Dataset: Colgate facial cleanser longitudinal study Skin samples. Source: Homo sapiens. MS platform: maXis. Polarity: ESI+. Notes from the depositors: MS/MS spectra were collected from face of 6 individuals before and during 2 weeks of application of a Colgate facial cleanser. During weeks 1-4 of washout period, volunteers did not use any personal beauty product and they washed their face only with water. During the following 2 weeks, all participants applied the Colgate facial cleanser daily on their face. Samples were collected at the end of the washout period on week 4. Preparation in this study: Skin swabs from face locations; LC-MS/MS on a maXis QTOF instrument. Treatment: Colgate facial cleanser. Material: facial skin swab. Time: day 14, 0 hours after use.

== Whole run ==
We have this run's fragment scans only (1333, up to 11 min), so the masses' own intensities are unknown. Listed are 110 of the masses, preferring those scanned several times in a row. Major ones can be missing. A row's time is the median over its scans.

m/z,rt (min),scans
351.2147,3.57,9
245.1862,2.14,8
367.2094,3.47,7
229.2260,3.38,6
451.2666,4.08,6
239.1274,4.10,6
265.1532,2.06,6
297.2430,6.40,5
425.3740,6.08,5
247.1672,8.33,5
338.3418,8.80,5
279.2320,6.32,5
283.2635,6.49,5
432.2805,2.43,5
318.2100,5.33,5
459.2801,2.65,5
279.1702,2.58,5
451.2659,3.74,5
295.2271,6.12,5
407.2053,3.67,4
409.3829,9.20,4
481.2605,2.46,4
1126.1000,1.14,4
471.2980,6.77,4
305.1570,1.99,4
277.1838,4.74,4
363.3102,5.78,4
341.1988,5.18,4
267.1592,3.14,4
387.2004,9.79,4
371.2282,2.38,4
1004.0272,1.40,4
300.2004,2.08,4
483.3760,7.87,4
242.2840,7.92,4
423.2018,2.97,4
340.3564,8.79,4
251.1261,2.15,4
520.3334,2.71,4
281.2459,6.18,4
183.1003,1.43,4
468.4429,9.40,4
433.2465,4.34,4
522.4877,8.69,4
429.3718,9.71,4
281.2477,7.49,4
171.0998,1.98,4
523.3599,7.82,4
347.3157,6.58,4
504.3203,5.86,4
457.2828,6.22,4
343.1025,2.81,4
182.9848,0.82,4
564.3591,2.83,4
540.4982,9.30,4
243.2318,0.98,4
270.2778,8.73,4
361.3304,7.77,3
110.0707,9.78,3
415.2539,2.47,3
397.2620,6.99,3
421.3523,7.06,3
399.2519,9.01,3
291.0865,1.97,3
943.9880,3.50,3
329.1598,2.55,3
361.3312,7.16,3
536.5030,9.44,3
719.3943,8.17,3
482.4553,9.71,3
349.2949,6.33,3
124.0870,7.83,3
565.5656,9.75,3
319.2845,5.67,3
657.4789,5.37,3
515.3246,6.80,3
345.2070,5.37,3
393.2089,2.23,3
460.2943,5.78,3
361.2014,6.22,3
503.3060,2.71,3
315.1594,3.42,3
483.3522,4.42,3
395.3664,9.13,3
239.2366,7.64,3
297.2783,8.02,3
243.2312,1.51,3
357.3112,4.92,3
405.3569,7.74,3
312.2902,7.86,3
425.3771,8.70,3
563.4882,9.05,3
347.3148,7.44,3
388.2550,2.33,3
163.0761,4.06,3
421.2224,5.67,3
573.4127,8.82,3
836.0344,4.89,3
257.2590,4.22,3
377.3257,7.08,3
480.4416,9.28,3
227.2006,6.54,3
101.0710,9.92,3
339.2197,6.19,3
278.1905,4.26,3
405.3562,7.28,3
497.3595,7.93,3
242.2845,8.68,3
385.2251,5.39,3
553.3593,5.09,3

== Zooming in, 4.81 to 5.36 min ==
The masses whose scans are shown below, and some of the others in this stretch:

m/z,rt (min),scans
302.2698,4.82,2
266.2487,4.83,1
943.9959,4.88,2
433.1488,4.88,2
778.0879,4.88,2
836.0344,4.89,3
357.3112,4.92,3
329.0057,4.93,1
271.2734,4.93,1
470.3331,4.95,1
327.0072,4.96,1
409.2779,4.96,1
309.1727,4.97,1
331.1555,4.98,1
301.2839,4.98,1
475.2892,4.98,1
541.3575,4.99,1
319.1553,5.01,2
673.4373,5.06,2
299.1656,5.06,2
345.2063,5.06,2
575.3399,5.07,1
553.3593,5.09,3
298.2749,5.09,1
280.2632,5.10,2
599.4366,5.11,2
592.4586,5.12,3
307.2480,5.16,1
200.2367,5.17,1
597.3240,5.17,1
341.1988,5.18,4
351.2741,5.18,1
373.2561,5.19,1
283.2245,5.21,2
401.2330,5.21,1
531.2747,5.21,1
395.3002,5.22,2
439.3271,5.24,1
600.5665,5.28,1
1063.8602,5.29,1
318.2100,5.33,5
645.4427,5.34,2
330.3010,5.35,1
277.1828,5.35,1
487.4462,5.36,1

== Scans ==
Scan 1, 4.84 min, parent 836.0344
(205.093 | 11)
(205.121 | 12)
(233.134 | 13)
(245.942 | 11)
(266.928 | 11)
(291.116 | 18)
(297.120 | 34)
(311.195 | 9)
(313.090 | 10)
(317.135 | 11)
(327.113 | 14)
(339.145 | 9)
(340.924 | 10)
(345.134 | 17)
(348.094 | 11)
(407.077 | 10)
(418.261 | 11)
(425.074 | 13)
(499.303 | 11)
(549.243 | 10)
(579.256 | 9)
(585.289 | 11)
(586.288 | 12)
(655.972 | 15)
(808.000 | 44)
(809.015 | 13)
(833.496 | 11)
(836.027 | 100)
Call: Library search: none. No confident formula. Neutral losses: C6H12O6 to 655.972.

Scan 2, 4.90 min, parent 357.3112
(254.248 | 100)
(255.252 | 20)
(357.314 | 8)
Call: Tentatively carboxymethyl-dimethyl-[3-(tridecanoylamino)propyl]azanium, CCCCCCCCCCCCC(=O)NCCC[N+](C)(C)CC(=O)[O-] or a related isomer (C20H40N2O3, [M+H]+).
Peaks:
- 254.248 C16H32NO+ (C4H9NO2 lost)
- 357.314 C20H41N2O3+ (precursor)

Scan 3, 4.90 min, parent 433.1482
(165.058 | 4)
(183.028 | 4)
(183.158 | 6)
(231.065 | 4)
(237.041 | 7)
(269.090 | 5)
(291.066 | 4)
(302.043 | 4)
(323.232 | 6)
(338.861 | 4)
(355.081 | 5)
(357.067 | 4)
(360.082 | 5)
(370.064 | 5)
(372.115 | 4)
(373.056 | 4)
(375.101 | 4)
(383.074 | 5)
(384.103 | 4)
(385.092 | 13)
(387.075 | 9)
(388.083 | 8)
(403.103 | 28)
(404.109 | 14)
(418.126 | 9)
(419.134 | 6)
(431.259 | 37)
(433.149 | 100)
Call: Likely formula C22H24O9 ([M+H]+, ion C22H25O9+).

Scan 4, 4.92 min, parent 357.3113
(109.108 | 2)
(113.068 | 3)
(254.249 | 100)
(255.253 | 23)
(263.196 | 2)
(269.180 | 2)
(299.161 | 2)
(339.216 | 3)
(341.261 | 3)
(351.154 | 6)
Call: Composition C20H41N2O3+; not identified further. This scan alone may not settle the call.
Peaks:
- 254.249 C16H32NO+ (C4H9NO2 lost)
Structure candidates for C20H40N2O3 [M+H]+, most likely first:
- carboxymethyl-dimethyl-[3-(tridecanoylamino)propyl]azanium, CCCCCCCCCCCCC(=O)NCCC[N+](C)(C)CC(=O)[O-], p=14%
- CCCCCCCCCCCCCC(=O)NCC[N+](C)(C)CC(=O)[O-] (in silico), p=4%
- something else, p=82%

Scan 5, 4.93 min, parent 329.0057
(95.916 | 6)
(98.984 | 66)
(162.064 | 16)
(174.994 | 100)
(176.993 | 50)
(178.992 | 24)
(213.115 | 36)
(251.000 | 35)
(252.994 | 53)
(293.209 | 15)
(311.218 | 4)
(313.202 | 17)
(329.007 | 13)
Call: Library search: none. Formula candidates: C9H12N2NaO6P2+, score 0.09.

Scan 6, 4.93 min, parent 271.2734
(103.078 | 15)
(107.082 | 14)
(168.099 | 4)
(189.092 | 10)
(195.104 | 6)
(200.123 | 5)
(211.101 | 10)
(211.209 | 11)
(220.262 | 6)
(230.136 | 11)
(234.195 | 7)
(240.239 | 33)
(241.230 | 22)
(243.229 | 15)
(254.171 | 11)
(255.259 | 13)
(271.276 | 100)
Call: Composition C16H35N2O+; not identified further. This scan alone may not settle the call. Much of the strong signal is not assigned to this ion.

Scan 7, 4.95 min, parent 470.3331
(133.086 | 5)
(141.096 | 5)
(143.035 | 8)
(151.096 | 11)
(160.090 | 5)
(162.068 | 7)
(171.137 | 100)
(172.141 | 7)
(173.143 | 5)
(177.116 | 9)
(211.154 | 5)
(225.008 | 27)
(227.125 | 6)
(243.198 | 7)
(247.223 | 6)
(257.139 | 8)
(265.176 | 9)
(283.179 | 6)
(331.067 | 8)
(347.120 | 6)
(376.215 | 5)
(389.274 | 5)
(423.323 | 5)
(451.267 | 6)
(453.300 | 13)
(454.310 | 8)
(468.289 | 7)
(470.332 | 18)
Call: Likely formula C22H44O9 ([M+NH4]+, ion C22H48NO9+). This scan alone may not settle the call.
Peaks:
- 133.086 C6H13O3+
- 143.035 C6H7O4+
- 151.096 C6H15O4+
- 171.137 C10H19O2+
- 257.139 C13H21O5+
- 470.332 C22H48NO9+ (precursor)
Structure candidates for C22H44O9 [M+NH4]+, most likely first:
- CCCCCCCC(=O)OCCOCCOCCOCCOCCOCCOCCO, p=40%
- CCCCC(CC)C(=O)OCCOCCOCCOCCOCCOCCOCCO, p=20%
- something else, p=40%

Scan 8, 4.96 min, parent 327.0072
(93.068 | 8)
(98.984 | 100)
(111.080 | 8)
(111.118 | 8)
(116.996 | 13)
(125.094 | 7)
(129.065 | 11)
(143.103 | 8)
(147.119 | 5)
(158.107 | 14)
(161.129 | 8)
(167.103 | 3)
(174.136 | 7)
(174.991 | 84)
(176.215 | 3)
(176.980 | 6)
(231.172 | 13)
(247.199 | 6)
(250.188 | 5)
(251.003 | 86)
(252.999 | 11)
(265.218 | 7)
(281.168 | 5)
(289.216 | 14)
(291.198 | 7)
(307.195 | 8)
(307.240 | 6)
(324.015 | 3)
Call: Composition C9H19Cl3O4P+; not identified further. This scan alone may not settle the call.

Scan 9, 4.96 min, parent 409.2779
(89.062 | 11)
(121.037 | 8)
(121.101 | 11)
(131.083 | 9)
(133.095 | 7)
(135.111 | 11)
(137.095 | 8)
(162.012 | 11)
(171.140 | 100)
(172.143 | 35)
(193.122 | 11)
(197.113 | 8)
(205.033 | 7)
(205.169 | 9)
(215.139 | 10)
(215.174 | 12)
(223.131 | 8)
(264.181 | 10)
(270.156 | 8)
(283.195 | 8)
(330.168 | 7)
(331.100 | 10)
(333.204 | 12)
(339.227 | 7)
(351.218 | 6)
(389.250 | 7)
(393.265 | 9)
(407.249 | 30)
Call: Composition C20H41O8+; not identified further. This scan alone may not settle the call. Much of the strong signal is not assigned to this ion.

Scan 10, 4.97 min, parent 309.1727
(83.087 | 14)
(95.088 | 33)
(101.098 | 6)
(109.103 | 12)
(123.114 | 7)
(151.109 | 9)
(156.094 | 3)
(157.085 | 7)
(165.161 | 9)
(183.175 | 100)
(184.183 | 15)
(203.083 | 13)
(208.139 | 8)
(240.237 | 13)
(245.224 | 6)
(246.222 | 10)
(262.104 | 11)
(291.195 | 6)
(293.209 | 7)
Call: Likely formula C14H28O5S ([M+H]+, ion C14H29O5S+). This scan alone may not settle the call.
Peaks:
- 83.087 C6H11+
- 101.098 C6H13O+
- 183.175 C12H23O+ (C2H6O4S lost)
Structure candidates for C14H28O5S [M+H]+, most likely first:
- 2-dodecanoyloxyethanesulfonic acid, CCCCCCCCCCCC(=O)OCCS(=O)(=O)O, p=26%
- something else, p=74%

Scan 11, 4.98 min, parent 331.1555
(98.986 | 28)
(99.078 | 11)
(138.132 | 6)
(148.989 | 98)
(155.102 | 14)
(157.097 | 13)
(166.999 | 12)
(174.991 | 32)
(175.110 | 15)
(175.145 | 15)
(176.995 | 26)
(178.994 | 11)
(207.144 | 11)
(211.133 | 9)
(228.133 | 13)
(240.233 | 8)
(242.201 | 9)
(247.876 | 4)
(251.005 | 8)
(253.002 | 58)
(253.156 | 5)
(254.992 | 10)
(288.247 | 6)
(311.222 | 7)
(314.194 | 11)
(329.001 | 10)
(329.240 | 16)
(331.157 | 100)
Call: Comes out with scan 10, and together they fit one molecule, C14H28O5S, as [M+H]+ there and [M+Na]+ here. So this ion is probably C14H28NaO5S+.

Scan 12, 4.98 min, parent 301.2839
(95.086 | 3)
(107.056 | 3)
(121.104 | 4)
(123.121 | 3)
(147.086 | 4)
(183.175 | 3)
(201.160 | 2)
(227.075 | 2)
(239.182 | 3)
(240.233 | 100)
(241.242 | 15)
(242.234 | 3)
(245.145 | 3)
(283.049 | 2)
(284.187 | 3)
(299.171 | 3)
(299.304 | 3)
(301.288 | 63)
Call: Likely formula C17H36N2O2 ([M+H]+, ion C17H37N2O2+). This scan alone may not settle the call.
Peaks:
- 240.233 C15H30NO+ (C2H7NO lost)
- 301.288 C17H37N2O2+ (precursor)
Structure candidates, most likely first:
- lauramidopropyl dimethylamine oxide, CCCCCCCCCCCC(=O)NCCC[N+](C)(C)[O-] as [M+H]+, p=25%
- N-[3-(2-hydroxyethylamino)propyl]dodecanamide, CCCCCCCCCCCC(=O)NCCCNCCO as [M+H]+, p=8%
- N-[3-(2-aminoethoxy)propyl]dodecanamide, CCCCCCCCCCCC(=O)NCCCOCCN as [M+H]+, p=4%
- N-[2-(2-hydroxyethylamino)ethyl]tridecanamide, CCCCCCCCCCCCC(=O)NCCNCCO as [M+H]+, p=3%
- 3-(dodecanoylamino)propyl-hydroxy-dimethylazanium, CCCCCCCCCCCC(=O)NCCC[N+](C)(C)O as [M]+, p=3%
- something else, p=57%

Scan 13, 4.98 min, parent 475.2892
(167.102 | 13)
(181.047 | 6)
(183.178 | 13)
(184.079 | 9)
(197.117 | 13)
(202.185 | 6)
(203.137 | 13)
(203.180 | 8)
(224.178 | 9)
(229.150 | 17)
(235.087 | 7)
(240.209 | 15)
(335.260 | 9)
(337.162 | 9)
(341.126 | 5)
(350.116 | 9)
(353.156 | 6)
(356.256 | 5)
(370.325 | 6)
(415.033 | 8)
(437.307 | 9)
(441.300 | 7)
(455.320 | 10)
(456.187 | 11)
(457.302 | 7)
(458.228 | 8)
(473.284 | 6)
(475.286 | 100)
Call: Comes out with scan 7, and together they fit one molecule, C22H44O9, as [M+NH4]+ there and [M+Na]+ here. That would make the ion C22H44NaO9+.

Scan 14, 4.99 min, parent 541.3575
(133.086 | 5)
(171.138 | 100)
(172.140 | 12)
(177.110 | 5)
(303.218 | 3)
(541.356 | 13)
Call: Tentatively CCCCCCCC(=O)OCCOCCOCCOCCOCCOCCOCCOCCOCCO (C26H52O11, [M+H]+). Class: Fatty Acyls.
Peaks:
- 133.086 C6H13O3+
- 171.138 C10H19O2+
- 541.356 C26H53O11+ (precursor)
Structure candidates for C26H52O11 [M+H]+, most likely first:
- CCCCCCCC(=O)OCCOCCOCCOCCOCCOCCOCCOCCOCCO, p=52%
- CCCCC(CC)C(=O)OCCOCCOCCOCCOCCOCCOCCOCCOCCO, p=14%
- something else, p=34%

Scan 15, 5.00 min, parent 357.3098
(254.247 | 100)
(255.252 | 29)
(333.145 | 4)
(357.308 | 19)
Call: Likely formula C20H40N2O3 ([M+H]+, ion C20H41N2O3+). This scan alone may not settle the call.
Peaks:
- 254.247 C16H32NO+ (C4H9NO2 lost)

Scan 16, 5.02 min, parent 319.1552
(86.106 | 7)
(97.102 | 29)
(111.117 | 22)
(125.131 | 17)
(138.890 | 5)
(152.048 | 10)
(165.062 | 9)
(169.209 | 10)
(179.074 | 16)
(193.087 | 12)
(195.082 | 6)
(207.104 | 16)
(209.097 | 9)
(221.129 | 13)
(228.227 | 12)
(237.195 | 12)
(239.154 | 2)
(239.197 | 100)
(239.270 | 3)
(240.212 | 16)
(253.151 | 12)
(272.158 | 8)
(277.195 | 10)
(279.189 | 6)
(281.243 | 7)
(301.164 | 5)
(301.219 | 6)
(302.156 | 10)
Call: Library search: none. No confident formula. Low-mass fragments fit 111.117 C8H15+, 97.102 C7H13+.

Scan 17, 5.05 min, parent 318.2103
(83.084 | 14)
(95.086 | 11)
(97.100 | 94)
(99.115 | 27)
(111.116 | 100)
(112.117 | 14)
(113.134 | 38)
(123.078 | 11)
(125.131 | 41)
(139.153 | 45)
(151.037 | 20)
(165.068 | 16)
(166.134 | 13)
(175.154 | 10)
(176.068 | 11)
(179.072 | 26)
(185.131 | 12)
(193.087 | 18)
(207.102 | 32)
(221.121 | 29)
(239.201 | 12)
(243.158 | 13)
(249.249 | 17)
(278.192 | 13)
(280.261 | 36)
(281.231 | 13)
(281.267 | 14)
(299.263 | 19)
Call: Tentative composition C16H32NO3S+. This scan alone may not settle the call.

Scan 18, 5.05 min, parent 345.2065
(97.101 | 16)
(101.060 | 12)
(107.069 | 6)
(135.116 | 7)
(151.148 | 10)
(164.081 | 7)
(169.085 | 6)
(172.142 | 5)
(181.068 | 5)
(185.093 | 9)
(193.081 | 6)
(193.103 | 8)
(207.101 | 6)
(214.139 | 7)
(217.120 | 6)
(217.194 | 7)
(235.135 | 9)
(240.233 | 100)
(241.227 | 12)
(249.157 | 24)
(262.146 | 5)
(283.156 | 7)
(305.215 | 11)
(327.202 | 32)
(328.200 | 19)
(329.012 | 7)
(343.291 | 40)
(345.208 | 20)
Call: Tentative composition C21H29O4+. Much of the strong signal is not assigned to this ion.

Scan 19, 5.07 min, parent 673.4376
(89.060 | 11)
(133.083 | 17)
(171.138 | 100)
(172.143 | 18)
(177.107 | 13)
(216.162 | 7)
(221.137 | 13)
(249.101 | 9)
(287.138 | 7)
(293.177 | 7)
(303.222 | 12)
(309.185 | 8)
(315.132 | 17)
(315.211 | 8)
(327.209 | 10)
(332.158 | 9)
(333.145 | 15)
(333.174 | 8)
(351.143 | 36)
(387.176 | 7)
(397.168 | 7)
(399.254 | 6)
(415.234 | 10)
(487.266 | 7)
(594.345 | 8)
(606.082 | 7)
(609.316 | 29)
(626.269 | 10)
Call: Tentative composition C32H65O14+.
Peaks:
- 89.060 C4H9O2+
- 171.138 C10H19O2+
- 221.137 C10H21O5+
- 293.177 C17H25O4+
- 309.185 C21H25O2+
- 315.132 C11H23O10+
- 315.211 C24H27+
- 327.209 C25H27+
- 351.143 C18H23O7+
Structure candidates for C32H64O14 [M+H]+, most likely first:
- CCCCC(CC)C(=O)OCCOCCOCCOCCOCCOCCOCCOCCOCCOCCOOCCCCO, p=14%
- CCCCCCCC(=O)OCCOCCOCCOCCOCCOCCOCCOCCOCCOCCOCCOCCO, p=10%
- something else, p=76%

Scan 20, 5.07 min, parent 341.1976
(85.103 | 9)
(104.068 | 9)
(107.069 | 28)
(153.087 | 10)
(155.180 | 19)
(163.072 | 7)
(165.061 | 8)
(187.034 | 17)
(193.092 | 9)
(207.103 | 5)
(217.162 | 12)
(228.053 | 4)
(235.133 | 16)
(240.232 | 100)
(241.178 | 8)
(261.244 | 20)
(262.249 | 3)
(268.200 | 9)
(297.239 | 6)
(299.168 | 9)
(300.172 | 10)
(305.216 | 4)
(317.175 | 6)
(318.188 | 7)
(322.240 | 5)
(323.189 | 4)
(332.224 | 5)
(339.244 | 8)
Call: Tentative composition C15H33O6S+. This scan alone may not settle the call.

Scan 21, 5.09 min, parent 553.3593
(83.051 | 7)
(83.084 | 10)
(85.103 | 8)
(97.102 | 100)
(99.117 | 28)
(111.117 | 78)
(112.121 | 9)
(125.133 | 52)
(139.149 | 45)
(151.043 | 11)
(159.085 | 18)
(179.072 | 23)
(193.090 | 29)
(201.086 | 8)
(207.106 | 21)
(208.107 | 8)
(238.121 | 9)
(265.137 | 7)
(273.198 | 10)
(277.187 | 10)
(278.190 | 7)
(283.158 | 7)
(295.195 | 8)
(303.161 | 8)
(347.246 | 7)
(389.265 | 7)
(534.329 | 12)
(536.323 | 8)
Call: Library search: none. No confident formula. Low-mass fragments fit 139.149 C10H19+, 125.133 C9H17+, 111.117 C8H15+, 99.117 C7H15+, 97.102 C7H13+.

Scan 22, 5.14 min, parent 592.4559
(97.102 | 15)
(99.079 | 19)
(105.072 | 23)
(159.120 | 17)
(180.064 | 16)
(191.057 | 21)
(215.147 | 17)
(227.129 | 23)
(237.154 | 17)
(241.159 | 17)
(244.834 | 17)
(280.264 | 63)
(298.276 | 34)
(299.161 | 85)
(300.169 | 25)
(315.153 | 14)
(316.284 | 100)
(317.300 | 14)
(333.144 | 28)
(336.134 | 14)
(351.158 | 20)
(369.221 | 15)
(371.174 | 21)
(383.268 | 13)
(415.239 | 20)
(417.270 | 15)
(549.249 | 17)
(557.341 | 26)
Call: Tentative composition C35H62NO6+. Much of the strong signal is not assigned to this ion.

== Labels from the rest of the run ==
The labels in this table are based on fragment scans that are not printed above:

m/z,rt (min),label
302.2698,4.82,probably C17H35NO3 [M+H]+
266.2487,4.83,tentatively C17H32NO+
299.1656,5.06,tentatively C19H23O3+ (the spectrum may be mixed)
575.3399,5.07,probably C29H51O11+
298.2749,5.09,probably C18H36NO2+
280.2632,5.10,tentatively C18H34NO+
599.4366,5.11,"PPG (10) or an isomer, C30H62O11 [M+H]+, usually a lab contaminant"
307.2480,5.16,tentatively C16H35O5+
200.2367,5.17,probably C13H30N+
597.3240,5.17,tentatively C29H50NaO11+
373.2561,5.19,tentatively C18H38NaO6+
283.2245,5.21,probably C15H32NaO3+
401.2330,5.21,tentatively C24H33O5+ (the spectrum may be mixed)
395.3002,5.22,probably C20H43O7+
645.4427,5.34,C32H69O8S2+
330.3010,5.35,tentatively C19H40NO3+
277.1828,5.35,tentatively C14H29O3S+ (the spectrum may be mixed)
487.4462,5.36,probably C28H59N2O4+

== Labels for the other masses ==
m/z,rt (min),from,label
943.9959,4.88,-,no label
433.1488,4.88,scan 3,probably C22H24O9 [M+H]+
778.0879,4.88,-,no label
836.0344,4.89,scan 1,no label
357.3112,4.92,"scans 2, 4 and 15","tentatively carboxymethyl-dimethyl-[3-(tridecanoylamino)propyl]azanium or an isomer, C20H40N2O3 [M+H]+, usually a lab contaminant"
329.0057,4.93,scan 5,no label
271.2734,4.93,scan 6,probably C16H35N2O+ (the spectrum may be mixed)
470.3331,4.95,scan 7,probably C22H44O9 [M+NH4]+
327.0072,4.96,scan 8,probably C9H19Cl3O4P+
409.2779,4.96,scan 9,probably C20H41O8+ (the spectrum may be mixed)
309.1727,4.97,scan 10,probably C14H28O5S [M+H]+
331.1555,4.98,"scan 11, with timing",probably [M+Na]+ of the molecule that gives 309.1727 (C14H28O5S)
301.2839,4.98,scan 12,probably C17H36N2O2 [M+H]+
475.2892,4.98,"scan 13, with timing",probably [M+Na]+ of the molecule that gives 470.3331 (C22H44O9)
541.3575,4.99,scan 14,"tentatively CCCCCCCC(=O)OCCOCCOCCOCCOCCOCCOCCOCCOCCO, C26H52O11 [M+H]+, usually a lab contaminant"
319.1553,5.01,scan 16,no label
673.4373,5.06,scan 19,tentatively C32H65O14+
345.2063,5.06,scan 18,tentatively C21H29O4+ (the spectrum may be mixed)
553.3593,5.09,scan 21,no label
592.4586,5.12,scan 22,tentatively C35H62NO6+ (the spectrum may be mixed)
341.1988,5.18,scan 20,tentatively C15H33O6S+
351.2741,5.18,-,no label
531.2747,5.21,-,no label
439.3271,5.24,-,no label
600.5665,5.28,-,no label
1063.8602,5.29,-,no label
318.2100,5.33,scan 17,tentatively C16H32NO3S+

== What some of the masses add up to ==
- At 4.95 min, 2 masses probably come from one molecule, C22H44O9: 470.3331 [M+NH4]+ and 475.2892 [M+Na]+.
- At 4.97 min, 2 masses probably come from one molecule, C14H28O5S: 309.1727 [M+H]+ and 331.1555 [M+Na]+.